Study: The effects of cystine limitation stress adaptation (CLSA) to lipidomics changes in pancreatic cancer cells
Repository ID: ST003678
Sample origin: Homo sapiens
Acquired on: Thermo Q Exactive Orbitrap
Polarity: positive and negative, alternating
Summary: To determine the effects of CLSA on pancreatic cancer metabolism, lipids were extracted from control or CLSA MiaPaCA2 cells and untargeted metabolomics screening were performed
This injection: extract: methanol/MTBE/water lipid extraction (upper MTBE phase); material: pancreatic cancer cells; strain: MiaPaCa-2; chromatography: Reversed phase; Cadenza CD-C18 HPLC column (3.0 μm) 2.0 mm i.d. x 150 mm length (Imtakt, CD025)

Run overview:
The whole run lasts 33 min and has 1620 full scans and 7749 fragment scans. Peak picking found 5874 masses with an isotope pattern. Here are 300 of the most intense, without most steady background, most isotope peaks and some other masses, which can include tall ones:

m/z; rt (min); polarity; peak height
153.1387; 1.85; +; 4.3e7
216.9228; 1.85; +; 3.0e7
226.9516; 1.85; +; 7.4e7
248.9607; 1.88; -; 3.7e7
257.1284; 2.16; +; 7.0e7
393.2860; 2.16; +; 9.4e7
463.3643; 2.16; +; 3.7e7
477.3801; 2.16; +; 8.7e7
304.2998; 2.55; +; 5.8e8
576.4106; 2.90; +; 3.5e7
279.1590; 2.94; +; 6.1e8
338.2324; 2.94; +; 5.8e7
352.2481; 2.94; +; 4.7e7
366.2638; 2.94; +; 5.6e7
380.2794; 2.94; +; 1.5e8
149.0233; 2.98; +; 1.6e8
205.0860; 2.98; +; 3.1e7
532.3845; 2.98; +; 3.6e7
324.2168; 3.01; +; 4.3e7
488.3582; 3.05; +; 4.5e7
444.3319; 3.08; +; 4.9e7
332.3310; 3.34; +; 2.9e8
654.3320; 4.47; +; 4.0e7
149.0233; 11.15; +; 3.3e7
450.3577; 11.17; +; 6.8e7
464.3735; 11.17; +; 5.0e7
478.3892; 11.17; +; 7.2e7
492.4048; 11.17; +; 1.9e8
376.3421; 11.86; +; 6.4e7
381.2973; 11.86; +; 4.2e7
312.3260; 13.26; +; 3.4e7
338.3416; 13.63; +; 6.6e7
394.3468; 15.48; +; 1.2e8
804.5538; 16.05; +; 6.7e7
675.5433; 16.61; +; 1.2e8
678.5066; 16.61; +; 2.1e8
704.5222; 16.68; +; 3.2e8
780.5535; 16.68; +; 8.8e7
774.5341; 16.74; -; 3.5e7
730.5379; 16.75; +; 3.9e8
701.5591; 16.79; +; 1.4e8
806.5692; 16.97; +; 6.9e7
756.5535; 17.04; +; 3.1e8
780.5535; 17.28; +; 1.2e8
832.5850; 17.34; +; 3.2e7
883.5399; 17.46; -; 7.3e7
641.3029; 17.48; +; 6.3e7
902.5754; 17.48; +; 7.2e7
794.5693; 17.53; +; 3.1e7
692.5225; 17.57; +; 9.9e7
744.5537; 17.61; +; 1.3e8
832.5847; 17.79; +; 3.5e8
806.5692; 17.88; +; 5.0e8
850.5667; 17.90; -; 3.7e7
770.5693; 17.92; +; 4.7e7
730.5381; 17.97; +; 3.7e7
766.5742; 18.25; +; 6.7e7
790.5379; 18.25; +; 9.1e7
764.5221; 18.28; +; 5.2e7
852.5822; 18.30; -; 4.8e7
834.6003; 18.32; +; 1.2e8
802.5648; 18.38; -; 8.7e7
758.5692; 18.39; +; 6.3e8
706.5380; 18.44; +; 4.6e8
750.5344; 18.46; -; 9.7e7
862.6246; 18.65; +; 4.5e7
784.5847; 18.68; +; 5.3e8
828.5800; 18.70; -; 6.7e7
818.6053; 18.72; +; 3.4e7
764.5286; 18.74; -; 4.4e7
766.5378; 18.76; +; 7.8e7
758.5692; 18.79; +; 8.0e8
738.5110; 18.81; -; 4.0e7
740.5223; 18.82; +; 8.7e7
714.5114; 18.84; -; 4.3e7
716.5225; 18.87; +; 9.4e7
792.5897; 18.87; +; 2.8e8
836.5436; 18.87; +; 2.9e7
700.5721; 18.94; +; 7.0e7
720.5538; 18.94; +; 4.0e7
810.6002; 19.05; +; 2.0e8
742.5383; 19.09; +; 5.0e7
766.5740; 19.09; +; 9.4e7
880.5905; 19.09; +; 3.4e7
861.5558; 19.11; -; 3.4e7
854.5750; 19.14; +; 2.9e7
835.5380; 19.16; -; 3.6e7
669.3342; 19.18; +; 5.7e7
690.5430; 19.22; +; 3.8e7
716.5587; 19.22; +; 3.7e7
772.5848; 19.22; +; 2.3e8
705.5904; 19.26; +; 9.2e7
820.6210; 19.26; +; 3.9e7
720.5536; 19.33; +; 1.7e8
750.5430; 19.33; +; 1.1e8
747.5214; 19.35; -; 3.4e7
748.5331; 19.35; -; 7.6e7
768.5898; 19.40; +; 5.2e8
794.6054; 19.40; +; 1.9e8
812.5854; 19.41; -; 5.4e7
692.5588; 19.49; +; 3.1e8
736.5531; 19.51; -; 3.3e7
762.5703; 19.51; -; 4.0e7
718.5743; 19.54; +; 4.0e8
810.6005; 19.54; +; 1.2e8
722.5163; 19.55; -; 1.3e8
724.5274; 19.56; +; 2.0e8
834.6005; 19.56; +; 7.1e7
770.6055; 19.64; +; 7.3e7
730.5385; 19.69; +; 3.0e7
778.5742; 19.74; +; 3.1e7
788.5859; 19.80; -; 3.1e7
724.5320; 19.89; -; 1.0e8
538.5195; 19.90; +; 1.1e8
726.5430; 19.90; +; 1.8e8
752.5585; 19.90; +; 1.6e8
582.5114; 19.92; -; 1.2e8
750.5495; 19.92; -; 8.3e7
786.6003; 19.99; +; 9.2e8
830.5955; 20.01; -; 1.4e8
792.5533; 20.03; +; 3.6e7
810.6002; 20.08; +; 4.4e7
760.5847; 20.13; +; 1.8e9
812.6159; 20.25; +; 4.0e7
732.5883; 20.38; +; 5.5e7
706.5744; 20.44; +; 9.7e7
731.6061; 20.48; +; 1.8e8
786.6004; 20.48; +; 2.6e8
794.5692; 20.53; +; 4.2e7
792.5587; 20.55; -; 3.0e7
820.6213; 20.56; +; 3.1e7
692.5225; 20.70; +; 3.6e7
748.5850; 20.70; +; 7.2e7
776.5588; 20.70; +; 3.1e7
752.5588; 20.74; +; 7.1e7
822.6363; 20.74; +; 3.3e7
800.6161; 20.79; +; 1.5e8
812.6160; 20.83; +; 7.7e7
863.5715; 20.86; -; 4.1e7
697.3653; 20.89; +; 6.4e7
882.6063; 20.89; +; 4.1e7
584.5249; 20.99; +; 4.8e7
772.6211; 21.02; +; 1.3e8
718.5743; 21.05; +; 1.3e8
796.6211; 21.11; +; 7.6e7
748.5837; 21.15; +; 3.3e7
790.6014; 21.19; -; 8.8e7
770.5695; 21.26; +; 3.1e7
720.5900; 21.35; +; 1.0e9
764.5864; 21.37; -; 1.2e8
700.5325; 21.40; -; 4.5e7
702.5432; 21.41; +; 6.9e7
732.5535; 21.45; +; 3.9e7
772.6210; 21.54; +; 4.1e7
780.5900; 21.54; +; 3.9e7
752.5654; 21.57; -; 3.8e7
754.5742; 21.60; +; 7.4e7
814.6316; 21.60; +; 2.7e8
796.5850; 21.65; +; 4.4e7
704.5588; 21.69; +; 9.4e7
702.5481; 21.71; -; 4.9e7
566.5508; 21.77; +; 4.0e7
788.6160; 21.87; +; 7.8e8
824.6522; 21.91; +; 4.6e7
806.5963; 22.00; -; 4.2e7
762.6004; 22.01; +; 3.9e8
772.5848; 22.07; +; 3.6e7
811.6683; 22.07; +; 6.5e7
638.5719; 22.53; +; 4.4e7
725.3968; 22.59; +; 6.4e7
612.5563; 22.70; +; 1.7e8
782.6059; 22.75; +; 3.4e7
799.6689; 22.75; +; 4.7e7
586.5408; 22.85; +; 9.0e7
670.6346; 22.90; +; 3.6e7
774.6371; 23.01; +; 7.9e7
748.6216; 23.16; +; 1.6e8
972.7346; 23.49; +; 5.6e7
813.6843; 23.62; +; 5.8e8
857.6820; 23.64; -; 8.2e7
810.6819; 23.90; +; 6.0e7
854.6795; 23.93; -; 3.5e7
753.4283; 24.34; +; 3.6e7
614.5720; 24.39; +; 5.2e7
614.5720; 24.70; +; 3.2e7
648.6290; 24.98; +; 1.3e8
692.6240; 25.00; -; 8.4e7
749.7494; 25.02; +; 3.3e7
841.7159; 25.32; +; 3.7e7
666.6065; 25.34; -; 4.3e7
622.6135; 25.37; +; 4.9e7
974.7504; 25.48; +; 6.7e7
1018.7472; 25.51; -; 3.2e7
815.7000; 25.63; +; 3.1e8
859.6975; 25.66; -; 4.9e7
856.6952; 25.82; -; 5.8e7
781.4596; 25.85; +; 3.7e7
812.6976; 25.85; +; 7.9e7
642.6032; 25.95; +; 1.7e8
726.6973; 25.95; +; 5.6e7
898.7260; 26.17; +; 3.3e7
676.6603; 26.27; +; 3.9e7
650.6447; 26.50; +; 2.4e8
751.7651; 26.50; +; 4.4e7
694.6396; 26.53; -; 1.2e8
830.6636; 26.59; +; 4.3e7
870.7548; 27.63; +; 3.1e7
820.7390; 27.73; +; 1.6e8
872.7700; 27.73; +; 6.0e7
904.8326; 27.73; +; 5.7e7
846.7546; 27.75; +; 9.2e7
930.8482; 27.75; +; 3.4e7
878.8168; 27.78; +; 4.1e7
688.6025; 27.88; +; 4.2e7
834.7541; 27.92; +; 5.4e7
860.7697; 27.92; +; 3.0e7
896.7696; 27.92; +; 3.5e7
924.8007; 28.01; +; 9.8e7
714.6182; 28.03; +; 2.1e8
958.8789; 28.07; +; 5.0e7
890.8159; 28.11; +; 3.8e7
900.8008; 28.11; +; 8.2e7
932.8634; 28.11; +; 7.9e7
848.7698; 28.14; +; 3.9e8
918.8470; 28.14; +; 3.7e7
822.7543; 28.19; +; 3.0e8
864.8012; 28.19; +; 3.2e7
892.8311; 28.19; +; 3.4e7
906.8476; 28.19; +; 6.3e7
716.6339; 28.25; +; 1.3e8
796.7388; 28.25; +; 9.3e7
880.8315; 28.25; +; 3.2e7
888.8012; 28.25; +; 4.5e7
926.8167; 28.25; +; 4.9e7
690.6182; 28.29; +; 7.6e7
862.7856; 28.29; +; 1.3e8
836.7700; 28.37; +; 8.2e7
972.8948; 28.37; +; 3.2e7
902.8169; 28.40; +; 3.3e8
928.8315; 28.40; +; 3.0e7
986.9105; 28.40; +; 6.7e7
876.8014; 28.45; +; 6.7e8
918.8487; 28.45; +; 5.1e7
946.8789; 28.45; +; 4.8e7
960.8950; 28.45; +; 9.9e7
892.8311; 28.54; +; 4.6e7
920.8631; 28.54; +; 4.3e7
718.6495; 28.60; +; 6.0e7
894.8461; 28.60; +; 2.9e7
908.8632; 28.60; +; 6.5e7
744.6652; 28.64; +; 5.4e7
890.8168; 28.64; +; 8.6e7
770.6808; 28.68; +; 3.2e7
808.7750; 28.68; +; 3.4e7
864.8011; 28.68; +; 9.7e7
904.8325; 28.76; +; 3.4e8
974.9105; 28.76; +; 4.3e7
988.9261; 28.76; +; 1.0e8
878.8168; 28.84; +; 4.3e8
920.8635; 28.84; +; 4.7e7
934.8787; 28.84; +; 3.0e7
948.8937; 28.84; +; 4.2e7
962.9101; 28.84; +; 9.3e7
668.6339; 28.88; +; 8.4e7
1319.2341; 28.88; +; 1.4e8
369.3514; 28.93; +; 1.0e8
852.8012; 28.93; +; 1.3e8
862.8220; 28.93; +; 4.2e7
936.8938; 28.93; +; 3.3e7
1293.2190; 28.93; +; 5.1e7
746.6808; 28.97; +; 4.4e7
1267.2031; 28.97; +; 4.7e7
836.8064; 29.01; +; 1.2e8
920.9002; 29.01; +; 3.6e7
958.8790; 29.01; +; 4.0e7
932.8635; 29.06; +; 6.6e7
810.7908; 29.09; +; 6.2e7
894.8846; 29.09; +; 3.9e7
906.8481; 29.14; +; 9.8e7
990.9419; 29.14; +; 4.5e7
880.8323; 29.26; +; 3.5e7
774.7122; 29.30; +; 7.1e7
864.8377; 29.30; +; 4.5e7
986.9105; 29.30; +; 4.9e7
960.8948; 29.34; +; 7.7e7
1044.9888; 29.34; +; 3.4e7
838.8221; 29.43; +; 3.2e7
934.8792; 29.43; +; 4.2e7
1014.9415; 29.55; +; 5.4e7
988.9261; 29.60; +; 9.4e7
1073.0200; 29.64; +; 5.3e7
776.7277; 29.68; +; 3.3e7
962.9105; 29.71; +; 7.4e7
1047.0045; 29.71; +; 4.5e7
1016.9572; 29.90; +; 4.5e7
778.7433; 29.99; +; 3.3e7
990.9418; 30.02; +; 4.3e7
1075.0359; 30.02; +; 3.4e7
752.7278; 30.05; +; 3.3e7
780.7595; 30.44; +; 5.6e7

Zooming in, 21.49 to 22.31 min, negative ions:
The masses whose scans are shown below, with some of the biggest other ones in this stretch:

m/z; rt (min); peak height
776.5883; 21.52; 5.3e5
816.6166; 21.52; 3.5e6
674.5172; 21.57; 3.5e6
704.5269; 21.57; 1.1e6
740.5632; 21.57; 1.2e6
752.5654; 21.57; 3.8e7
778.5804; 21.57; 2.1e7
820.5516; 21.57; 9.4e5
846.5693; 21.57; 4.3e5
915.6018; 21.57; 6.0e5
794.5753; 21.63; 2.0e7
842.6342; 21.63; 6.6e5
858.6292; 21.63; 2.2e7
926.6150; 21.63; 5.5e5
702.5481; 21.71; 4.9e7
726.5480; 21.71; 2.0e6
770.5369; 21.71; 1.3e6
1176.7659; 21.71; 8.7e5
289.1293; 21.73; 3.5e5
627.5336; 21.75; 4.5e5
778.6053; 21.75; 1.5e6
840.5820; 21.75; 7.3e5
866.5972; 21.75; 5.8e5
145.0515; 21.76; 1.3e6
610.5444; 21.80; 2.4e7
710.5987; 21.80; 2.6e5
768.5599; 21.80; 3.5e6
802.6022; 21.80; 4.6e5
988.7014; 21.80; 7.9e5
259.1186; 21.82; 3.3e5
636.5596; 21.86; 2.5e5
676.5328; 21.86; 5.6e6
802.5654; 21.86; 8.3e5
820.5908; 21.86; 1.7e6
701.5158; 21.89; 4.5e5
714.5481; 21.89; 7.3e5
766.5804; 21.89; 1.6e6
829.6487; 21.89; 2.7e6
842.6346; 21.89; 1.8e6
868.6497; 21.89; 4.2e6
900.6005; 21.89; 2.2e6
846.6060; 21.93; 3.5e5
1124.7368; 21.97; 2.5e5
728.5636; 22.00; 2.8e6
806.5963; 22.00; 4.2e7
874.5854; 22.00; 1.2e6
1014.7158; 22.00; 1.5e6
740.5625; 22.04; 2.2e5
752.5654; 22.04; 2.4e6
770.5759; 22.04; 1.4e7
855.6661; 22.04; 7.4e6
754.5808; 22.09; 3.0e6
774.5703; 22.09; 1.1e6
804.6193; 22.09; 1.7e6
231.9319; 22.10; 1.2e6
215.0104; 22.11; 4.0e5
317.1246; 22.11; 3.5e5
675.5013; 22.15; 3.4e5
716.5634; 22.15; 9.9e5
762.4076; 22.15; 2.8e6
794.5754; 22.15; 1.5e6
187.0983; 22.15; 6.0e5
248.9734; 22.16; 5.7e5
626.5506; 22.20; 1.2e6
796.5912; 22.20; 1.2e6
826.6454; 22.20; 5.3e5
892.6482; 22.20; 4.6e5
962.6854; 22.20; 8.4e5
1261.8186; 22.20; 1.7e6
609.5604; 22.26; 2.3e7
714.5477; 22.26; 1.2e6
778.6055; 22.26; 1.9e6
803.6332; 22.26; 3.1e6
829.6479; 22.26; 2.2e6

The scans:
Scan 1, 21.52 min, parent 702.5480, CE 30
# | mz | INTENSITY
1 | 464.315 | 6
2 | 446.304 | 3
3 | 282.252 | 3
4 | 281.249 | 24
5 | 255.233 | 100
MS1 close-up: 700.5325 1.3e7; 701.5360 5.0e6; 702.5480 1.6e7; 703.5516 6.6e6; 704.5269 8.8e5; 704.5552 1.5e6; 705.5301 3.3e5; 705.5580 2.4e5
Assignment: Ion C39H77NO7P-, likely [M-H]- of C39H78NO7P; structure open. (p = 0.99). Class: Glycerophospholipids.
Assigned peaks: 255.233 C16H31O2-; 281.249 C18H33O2-; 464.315 C23H47NO6P-

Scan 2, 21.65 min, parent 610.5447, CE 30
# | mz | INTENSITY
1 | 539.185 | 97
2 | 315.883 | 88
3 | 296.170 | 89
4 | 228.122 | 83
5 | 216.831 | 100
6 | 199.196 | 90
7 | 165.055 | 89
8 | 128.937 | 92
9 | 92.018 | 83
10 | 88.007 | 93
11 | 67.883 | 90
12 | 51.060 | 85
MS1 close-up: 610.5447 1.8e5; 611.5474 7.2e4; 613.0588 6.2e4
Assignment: Ion formula C37H72NO5-; adduct and structure open. A better scan would help confirm this. Much of the strong signal is not assigned to this ion.

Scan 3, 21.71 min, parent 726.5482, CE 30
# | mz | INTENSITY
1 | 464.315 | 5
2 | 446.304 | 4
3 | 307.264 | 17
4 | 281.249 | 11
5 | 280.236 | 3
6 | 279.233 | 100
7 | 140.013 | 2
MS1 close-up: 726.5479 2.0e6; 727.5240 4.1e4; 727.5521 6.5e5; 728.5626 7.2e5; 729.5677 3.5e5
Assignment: Ion C41H77NO7P-, likely [M-H]- of C41H78NO7P; structure open. (p = 0.97). Class: Glycerophospholipids.
Assigned peaks: 279.233 C18H31O2-; 281.249 C18H33O2-; 307.264 C20H35O2-; 464.315 C23H47NO6P-

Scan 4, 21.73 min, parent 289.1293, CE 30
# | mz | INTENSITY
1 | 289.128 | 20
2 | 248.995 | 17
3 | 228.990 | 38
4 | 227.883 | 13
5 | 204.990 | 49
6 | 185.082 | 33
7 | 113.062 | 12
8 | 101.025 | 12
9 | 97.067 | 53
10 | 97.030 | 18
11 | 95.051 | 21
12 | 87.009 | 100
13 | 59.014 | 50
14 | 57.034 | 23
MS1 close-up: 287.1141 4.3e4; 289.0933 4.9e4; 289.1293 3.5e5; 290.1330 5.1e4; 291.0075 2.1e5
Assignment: Tentative composition C13H21O7-. A better scan would help confirm this. (p = 0.71).
Assigned peaks: 57.034 C3H5O-; 59.014 C2H3O2-; 87.009 C3H3O3-; 95.051 C6H7O-; 97.030 C5H5O2-; 97.067 C6H9O-; 101.025 C4H5O3-; 185.082 C9H13O4-; 289.128 precursor

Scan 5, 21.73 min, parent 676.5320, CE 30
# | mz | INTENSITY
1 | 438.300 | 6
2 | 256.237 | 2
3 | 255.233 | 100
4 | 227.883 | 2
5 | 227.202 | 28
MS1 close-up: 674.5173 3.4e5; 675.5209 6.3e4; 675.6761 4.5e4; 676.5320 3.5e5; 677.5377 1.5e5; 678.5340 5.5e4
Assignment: Ion C37H75NO7P-, likely [M-H]- of C37H76NO7P; structure open. (p = 0.99).
Assigned peaks: 227.202 C14H27O2-; 255.233 C16H31O2-; 438.300 C21H45NO6P-

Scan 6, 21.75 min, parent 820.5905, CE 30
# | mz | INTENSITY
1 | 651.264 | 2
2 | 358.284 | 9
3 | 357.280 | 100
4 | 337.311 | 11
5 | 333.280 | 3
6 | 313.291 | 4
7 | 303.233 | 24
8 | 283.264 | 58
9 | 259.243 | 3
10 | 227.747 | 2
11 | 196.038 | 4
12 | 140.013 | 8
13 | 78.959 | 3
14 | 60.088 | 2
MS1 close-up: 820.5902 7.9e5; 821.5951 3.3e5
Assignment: [M-H]- of PE 18:0_24:5, C47H84NO8P (rule-based lipid annotation).
Assigned peaks: 140.013 C2H7NO4P-; 196.038 C5H11NO5P-; 283.264 C18H35O2-; 303.233 C20H31O2-; 337.311 C22H41O2-; 357.280 C24H37O2-

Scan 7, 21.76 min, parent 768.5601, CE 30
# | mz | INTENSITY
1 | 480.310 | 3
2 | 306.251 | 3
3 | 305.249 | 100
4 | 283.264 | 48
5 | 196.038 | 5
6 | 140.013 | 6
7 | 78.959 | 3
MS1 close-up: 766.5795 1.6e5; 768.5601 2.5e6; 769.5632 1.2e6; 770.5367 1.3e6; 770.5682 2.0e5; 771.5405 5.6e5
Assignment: Ion C43H79NO8P-, likely [M-H]- of C43H80NO8P; structure open. (p = 1.00).
Assigned peaks: 140.013 C2H7NO4P-; 196.038 C5H11NO5P-; 283.264 C18H35O2-; 305.249 C20H33O2-

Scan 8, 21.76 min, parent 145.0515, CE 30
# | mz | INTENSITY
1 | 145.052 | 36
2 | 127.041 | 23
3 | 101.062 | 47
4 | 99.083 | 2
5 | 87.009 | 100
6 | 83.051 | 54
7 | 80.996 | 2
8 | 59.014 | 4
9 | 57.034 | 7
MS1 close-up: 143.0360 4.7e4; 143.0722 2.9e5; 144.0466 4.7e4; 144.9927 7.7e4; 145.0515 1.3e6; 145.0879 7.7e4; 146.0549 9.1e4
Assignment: Tentative composition C6H9O4-. (p = 0.90).
Assigned peaks: 57.034 C3H5O- (loss of C3H4O3); 59.014 C2H3O2- (loss of C4H6O2); 83.051 C5H7O- (loss of CH2O3); 87.009 C3H3O3- (loss of C3H6O); 101.062 C5H9O2- (loss of CO2); 127.041 C6H7O3- (loss of H2O); 145.052 precursor

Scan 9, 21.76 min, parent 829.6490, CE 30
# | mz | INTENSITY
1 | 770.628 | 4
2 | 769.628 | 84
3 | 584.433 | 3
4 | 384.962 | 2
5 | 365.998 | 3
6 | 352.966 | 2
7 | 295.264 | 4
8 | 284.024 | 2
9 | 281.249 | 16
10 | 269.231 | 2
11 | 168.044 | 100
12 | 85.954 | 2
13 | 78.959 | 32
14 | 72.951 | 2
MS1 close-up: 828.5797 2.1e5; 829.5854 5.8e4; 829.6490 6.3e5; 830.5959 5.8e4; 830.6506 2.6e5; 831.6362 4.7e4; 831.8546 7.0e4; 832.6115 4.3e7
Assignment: [M+HCOO]- of SM 40:2;O2, C45H89N2O6P. (p = 0.95).
Assigned peaks: 78.959 O3P-; 168.044 C4H11NO4P-; 281.249 C18H33O2-

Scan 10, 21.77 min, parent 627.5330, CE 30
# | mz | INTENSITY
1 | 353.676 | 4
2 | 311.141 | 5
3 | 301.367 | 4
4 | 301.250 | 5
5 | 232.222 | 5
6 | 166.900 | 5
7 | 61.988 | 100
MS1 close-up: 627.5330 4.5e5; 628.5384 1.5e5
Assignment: Candidate ion formulas, none certain: C36H71N2O6- 0.39.

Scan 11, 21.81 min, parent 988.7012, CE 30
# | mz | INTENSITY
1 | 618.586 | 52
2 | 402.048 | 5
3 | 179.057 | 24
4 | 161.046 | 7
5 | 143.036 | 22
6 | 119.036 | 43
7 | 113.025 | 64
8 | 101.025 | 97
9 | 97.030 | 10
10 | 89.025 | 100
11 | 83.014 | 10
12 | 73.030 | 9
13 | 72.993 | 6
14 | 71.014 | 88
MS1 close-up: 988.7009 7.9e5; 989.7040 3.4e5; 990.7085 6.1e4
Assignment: By mass alone: 89.025 C3H5O3-, 83.014 C4H3O2-, 73.030 C3H5O2-, 72.993 C2HO3-, 71.014 C3H3O2-. Often a marker: 89.025 (lactate); isomers are possible.

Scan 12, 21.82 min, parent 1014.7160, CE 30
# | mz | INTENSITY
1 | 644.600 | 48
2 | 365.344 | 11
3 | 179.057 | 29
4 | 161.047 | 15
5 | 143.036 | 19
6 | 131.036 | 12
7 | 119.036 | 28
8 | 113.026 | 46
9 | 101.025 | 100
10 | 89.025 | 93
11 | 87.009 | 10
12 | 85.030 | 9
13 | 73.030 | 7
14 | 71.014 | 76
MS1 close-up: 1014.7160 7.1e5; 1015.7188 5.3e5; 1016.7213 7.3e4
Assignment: By mass alone: 89.025 C3H5O3-, 87.009 C3H3O3-, 85.030 C4H5O2-, 73.030 C3H5O2-, 71.014 C3H3O2-. Often a marker: 89.025 (lactate); isomers are possible.

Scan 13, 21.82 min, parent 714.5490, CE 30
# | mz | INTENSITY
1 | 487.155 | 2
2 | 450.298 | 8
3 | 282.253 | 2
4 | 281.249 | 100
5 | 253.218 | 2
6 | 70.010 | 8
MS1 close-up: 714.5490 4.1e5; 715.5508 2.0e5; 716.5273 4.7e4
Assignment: Ion C40H77NO7P-, likely [M-H]- of C40H78NO7P; structure open. (p = 0.94).
Assigned peaks: 281.249 C18H33O2-; 450.298 C22H45NO6P-

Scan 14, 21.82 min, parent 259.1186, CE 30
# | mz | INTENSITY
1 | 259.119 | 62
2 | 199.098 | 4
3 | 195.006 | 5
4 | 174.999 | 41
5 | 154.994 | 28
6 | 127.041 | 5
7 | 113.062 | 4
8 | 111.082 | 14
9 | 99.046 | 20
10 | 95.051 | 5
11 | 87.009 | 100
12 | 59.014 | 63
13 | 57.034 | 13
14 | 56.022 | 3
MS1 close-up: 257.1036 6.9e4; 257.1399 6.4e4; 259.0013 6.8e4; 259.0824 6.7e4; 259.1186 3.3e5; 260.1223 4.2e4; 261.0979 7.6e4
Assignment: Tentative composition C12H19O6-. (p = 0.82).
Assigned peaks: 57.034 C3H5O-; 59.014 C2H3O2-; 87.009 C3H3O3-; 95.051 C6H7O-; 99.046 C5H7O2-; 111.082 C7H11O-; 113.062 C6H9O2-; 259.119 precursor

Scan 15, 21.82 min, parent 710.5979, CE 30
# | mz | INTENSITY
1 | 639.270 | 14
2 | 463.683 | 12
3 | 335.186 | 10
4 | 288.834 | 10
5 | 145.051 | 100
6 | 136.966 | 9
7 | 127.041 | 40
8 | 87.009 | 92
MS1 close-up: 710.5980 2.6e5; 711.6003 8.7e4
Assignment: By mass alone: 127.041 C6H7O3-, 87.009 C3H3O3-.

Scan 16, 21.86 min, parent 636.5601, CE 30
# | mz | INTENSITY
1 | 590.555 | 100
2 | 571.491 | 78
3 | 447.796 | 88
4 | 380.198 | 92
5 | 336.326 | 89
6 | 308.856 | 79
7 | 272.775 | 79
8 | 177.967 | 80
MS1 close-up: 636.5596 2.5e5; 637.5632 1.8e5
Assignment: Likely inorganic or metal-containing ion. (p = 0.65)

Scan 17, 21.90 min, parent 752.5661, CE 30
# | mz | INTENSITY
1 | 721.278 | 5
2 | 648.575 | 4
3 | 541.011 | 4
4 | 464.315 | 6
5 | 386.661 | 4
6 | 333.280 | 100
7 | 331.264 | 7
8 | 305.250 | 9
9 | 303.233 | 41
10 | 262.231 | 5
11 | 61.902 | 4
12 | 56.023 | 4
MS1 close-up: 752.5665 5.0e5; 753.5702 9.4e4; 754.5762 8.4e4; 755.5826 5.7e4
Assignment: Candidate ion formulas, none certain: C43H78NO9- 0.31.

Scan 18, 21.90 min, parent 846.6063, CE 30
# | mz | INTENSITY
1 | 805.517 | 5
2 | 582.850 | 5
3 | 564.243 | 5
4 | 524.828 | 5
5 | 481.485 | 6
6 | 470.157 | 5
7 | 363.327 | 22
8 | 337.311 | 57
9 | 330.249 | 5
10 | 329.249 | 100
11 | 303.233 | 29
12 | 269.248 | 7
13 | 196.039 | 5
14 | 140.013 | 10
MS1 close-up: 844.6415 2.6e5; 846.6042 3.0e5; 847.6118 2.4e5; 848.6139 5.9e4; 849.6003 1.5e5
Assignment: PE 44:6, C49H86NO8P, [M-H]-; phosphatidylethanolamine by its class-specific fragments.
Assigned peaks: 140.013 C2H7NO4P-; 196.039 C5H11NO5P-; 269.248 C17H33O2-; 303.233 C20H31O2-; 329.249 C22H33O2-; 337.311 C22H41O2-; 363.327 C24H43O2-

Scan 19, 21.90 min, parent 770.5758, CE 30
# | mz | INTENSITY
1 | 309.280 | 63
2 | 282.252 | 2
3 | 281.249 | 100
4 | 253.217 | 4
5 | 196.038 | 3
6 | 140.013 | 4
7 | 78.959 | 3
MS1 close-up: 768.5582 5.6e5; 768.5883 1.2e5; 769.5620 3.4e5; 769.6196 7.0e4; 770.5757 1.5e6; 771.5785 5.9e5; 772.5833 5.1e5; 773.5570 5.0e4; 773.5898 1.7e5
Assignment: Ion C43H81NO8P-, likely [M-H]- of C43H82NO8P; structure open. (p = 0.99). Class: Glycerophospholipids.
Assigned peaks: 253.217 C16H29O2-; 281.249 C18H33O2-; 309.280 C20H37O2-

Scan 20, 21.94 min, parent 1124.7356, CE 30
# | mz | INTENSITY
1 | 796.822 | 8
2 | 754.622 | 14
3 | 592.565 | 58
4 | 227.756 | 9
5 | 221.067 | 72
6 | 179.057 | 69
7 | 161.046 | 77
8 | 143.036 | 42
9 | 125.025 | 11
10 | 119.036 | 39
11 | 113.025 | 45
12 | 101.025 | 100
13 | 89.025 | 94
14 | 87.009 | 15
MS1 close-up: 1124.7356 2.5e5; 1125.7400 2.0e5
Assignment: Ion C57H106NO20-, likely [M+HCOO]- of C56H105NO18; structure open. (p = 0.94).
Possible structures for C56H105NO18 [M+HCOO]- (probability): CCCCCCCCCCCCCC=CC(O)C(COC1OC(CO)C(OC2OC(CO)C(OC3OC(CO)C(O)C(O)C3O)C(O)C2O)C(O)C1O)NC(=O)CCCCCCCCCCCCCCCCCCC: 7%; iGb3Cer d18:1/20:0, CCCCCCCCCCCCCC=CC(O)C(COC1OC(CO)C(OC2OC(CO)C(O)C(OC3OC(CO)C(O)C(O)C3O)C2O)C(O)C1O)NC(=O)CCCCCCCCCCCCCCCCCCC: 5%; none of these: 88%
Assigned peaks: 87.009 C3H3O3-; 89.025 C3H5O3-; 101.025 C4H5O3-; 113.025 C5H5O3-; 119.036 C4H7O4-; 125.025 C6H5O3-; 143.036 C6H7O4-; 161.046 C6H9O5-; 179.057 C6H11O6-; 221.067 C8H13O7-; 754.622 C44H84NO8-

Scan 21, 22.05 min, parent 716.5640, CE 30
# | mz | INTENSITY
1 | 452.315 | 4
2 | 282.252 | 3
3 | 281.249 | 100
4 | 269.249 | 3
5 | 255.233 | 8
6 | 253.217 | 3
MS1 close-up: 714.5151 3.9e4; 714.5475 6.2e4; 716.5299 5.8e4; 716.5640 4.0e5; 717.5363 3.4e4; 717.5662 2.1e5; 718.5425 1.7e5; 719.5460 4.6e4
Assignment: Ion C40H79NO7P-, likely [M-H]- of C40H80NO7P; structure open. (p = 0.97). Class: Glycerophospholipids.
Assigned peaks: 255.233 C16H31O2-; 281.249 C18H33O2-

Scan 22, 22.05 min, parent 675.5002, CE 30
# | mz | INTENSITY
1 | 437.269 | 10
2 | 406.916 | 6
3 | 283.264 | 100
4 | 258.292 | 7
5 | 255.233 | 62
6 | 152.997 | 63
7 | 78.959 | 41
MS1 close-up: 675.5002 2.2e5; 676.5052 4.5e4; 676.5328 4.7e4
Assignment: Lipid: PA 16:0_18:0 (C37H73O8P, [M-H]-).
Assigned peaks: 78.959 O3P-; 152.997 C3H6O5P-; 255.233 C16H31O2-; 283.264 C18H35O2-; 437.269 C21H42O7P-

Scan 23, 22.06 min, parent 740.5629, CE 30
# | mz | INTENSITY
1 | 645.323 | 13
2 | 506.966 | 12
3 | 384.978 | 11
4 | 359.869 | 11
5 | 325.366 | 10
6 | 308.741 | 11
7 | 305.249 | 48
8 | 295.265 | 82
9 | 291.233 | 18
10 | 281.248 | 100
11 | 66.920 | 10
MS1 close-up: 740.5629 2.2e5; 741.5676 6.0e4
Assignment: Ion C42H79NO7P-, likely [M-H]- of C42H80NO7P; structure open. (p = 0.92). Class: Glycerophospholipids.
Assigned peaks: 281.248 C18H33O2-; 291.233 C19H31O2-; 295.265 C19H35O2-; 305.249 C20H33O2-

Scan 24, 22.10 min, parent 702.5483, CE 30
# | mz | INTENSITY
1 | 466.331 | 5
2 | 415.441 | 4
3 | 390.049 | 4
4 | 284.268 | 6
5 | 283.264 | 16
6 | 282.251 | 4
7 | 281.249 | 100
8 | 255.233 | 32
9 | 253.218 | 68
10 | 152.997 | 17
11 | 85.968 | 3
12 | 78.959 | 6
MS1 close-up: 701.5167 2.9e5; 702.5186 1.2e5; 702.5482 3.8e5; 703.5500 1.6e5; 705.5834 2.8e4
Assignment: Ion C39H77NO7P-, likely [M-H]- of C39H78NO7P; structure open. (p = 0.96). Class: Glycerophospholipids.
Assigned peaks: 78.959 O3P-; 152.997 C3H6O5P-; 253.218 C16H29O2-; 255.233 C16H31O2-; 281.249 C18H33O2-; 283.264 C18H35O2-; 466.331 C23H49NO6P-

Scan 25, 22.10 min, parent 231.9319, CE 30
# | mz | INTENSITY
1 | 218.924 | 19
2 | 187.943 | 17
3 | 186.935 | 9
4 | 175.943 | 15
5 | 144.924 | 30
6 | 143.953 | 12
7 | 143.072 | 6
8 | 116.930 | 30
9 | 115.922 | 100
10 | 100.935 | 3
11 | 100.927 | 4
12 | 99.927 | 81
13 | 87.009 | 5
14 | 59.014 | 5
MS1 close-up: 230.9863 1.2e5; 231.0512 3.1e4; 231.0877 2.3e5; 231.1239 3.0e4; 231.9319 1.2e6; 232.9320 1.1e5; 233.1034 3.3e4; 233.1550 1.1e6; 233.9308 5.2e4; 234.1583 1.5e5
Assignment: Likely inorganic or metal-containing ion. (p = 0.80)

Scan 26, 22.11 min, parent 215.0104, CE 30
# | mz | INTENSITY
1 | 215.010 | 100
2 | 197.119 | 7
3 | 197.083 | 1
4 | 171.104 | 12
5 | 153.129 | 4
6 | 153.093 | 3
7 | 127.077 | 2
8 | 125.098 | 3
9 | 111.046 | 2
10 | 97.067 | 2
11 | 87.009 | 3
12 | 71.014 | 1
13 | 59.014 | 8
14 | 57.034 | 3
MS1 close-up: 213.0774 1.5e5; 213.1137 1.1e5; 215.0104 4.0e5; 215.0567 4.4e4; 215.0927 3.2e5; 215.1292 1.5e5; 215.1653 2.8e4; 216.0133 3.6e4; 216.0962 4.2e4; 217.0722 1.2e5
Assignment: By mass alone: 87.009 C3H3O3-, 71.014 C3H3O2-, 59.014 C2H3O2-, 57.034 C3H5O-. The spectrum may be mixed.

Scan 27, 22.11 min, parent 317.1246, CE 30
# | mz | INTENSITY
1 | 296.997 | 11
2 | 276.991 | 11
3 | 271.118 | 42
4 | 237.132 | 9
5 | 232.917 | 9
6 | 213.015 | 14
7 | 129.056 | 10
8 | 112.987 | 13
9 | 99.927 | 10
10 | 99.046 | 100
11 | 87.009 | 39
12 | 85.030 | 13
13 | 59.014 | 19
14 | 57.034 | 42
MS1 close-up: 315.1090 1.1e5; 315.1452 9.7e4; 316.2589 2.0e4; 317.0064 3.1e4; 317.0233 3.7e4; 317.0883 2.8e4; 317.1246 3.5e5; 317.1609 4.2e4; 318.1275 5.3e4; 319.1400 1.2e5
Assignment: Ion formula C14H21O8-; adduct and structure open. A better scan would help confirm this. (p = 0.92).
Assigned peaks: 57.034 C3H5O-; 59.014 C2H3O2-; 85.030 C4H5O2-; 87.009 C3H3O3-; 129.056 C6H9O3-; 271.118 C13H19O6- (loss of CH2O2)

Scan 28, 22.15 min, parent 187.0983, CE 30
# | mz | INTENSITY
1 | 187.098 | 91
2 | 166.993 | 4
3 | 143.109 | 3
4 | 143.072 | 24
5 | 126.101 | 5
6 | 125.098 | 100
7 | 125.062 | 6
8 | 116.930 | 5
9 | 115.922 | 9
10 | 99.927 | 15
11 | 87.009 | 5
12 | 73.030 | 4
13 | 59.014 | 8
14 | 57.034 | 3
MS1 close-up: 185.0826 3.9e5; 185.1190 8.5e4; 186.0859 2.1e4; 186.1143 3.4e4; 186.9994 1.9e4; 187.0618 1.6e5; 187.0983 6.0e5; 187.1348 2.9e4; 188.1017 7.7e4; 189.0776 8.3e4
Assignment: Tentative composition C9H15O4-. The call may need more than this one scan. (p = 0.70).
Assigned peaks: 59.014 C2H3O2-; 87.009 C3H3O3-; 125.062 C7H9O2- (loss of C2H6O2); 125.098 C8H13O- (loss of CH2O3); 143.072 C7H11O3- (loss of C2H4O); 187.098 precursor

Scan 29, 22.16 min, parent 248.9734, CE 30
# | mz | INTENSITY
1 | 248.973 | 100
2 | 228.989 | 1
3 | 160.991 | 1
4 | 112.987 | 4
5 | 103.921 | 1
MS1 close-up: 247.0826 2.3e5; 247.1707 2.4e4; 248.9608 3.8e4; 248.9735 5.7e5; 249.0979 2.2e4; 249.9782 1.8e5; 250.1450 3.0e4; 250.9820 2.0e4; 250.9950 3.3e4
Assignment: Likely inorganic or metal-containing ion. (p = 0.65)

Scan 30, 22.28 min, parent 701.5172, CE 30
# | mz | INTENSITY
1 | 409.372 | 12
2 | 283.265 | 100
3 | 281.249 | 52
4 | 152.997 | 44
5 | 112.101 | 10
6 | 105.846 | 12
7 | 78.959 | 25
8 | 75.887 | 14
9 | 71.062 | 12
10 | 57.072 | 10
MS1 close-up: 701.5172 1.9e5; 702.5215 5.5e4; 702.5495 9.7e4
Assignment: Ion C39H74O8P-, likely [M-H]- of C39H75O8P; structure open. (p = 0.95). Class: Glycerophospholipids.
Assigned peaks: 78.959 O3P-; 152.997 C3H6O5P-; 281.249 C18H33O2-; 283.265 C18H35O2-

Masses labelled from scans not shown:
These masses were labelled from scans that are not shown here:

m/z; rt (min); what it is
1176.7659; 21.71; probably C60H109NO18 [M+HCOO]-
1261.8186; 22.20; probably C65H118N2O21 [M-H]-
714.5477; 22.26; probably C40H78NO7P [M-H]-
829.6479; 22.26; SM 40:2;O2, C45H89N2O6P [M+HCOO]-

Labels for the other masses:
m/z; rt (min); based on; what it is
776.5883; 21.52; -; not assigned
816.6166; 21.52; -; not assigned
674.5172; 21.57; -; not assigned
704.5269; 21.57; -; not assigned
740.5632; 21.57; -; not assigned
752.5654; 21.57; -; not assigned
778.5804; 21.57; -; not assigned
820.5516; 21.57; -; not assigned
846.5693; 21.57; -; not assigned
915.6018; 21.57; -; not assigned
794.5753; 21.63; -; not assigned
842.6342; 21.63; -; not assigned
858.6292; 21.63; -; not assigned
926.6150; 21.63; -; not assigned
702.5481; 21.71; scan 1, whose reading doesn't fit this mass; not assigned
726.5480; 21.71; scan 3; probably C41H78NO7P [M-H]-
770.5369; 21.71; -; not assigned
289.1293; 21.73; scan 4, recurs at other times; tentatively C13H21O7- (perhaps background, or a peak's tail)
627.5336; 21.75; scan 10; not assigned
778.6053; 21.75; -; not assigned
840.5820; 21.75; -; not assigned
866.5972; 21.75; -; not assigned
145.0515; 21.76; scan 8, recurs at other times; tentatively C6H9O4- (perhaps background, or a peak's tail)
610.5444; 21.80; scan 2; probably C37H72NO5- (the spectrum may be mixed)
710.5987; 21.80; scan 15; not assigned
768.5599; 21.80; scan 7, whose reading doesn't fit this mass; not assigned
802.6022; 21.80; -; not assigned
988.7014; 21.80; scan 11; not assigned
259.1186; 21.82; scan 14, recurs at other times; tentatively C12H19O6- (perhaps background, or a peak's tail)
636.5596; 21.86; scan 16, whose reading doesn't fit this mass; not assigned
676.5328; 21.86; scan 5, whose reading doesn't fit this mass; not assigned
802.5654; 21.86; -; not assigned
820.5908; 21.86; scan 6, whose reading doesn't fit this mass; not assigned
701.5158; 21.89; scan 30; probably C39H75O8P [M-H]-
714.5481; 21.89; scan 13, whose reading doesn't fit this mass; not assigned
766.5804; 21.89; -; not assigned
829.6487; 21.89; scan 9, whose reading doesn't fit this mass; not assigned
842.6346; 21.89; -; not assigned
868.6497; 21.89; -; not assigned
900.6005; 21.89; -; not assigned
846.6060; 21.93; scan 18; PE 44:6, C49H86NO8P [M-H]-
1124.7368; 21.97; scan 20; probably C56H105NO18 [M+HCOO]-
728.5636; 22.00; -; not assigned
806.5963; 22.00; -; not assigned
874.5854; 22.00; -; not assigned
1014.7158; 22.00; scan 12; not assigned
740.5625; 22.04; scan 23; probably C42H80NO7P [M-H]-
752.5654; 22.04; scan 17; not assigned
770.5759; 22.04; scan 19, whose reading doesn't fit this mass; not assigned
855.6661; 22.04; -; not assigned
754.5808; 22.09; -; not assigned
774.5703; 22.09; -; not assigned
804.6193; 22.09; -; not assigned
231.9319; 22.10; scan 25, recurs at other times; probably an inorganic or metal-containing ion (perhaps background, or a peak's tail)
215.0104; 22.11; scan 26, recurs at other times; not assigned (perhaps background, or a peak's tail)
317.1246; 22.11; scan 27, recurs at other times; probably C14H21O8- (perhaps background, or a peak's tail)
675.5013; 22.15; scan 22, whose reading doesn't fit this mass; not assigned
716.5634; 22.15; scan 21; probably C40H80NO7P [M-H]-
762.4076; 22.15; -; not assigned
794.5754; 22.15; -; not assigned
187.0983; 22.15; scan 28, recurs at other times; tentatively C9H15O4- (perhaps background, or a peak's tail)
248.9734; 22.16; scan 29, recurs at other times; probably an inorganic or metal-containing ion (perhaps background, or a peak's tail)
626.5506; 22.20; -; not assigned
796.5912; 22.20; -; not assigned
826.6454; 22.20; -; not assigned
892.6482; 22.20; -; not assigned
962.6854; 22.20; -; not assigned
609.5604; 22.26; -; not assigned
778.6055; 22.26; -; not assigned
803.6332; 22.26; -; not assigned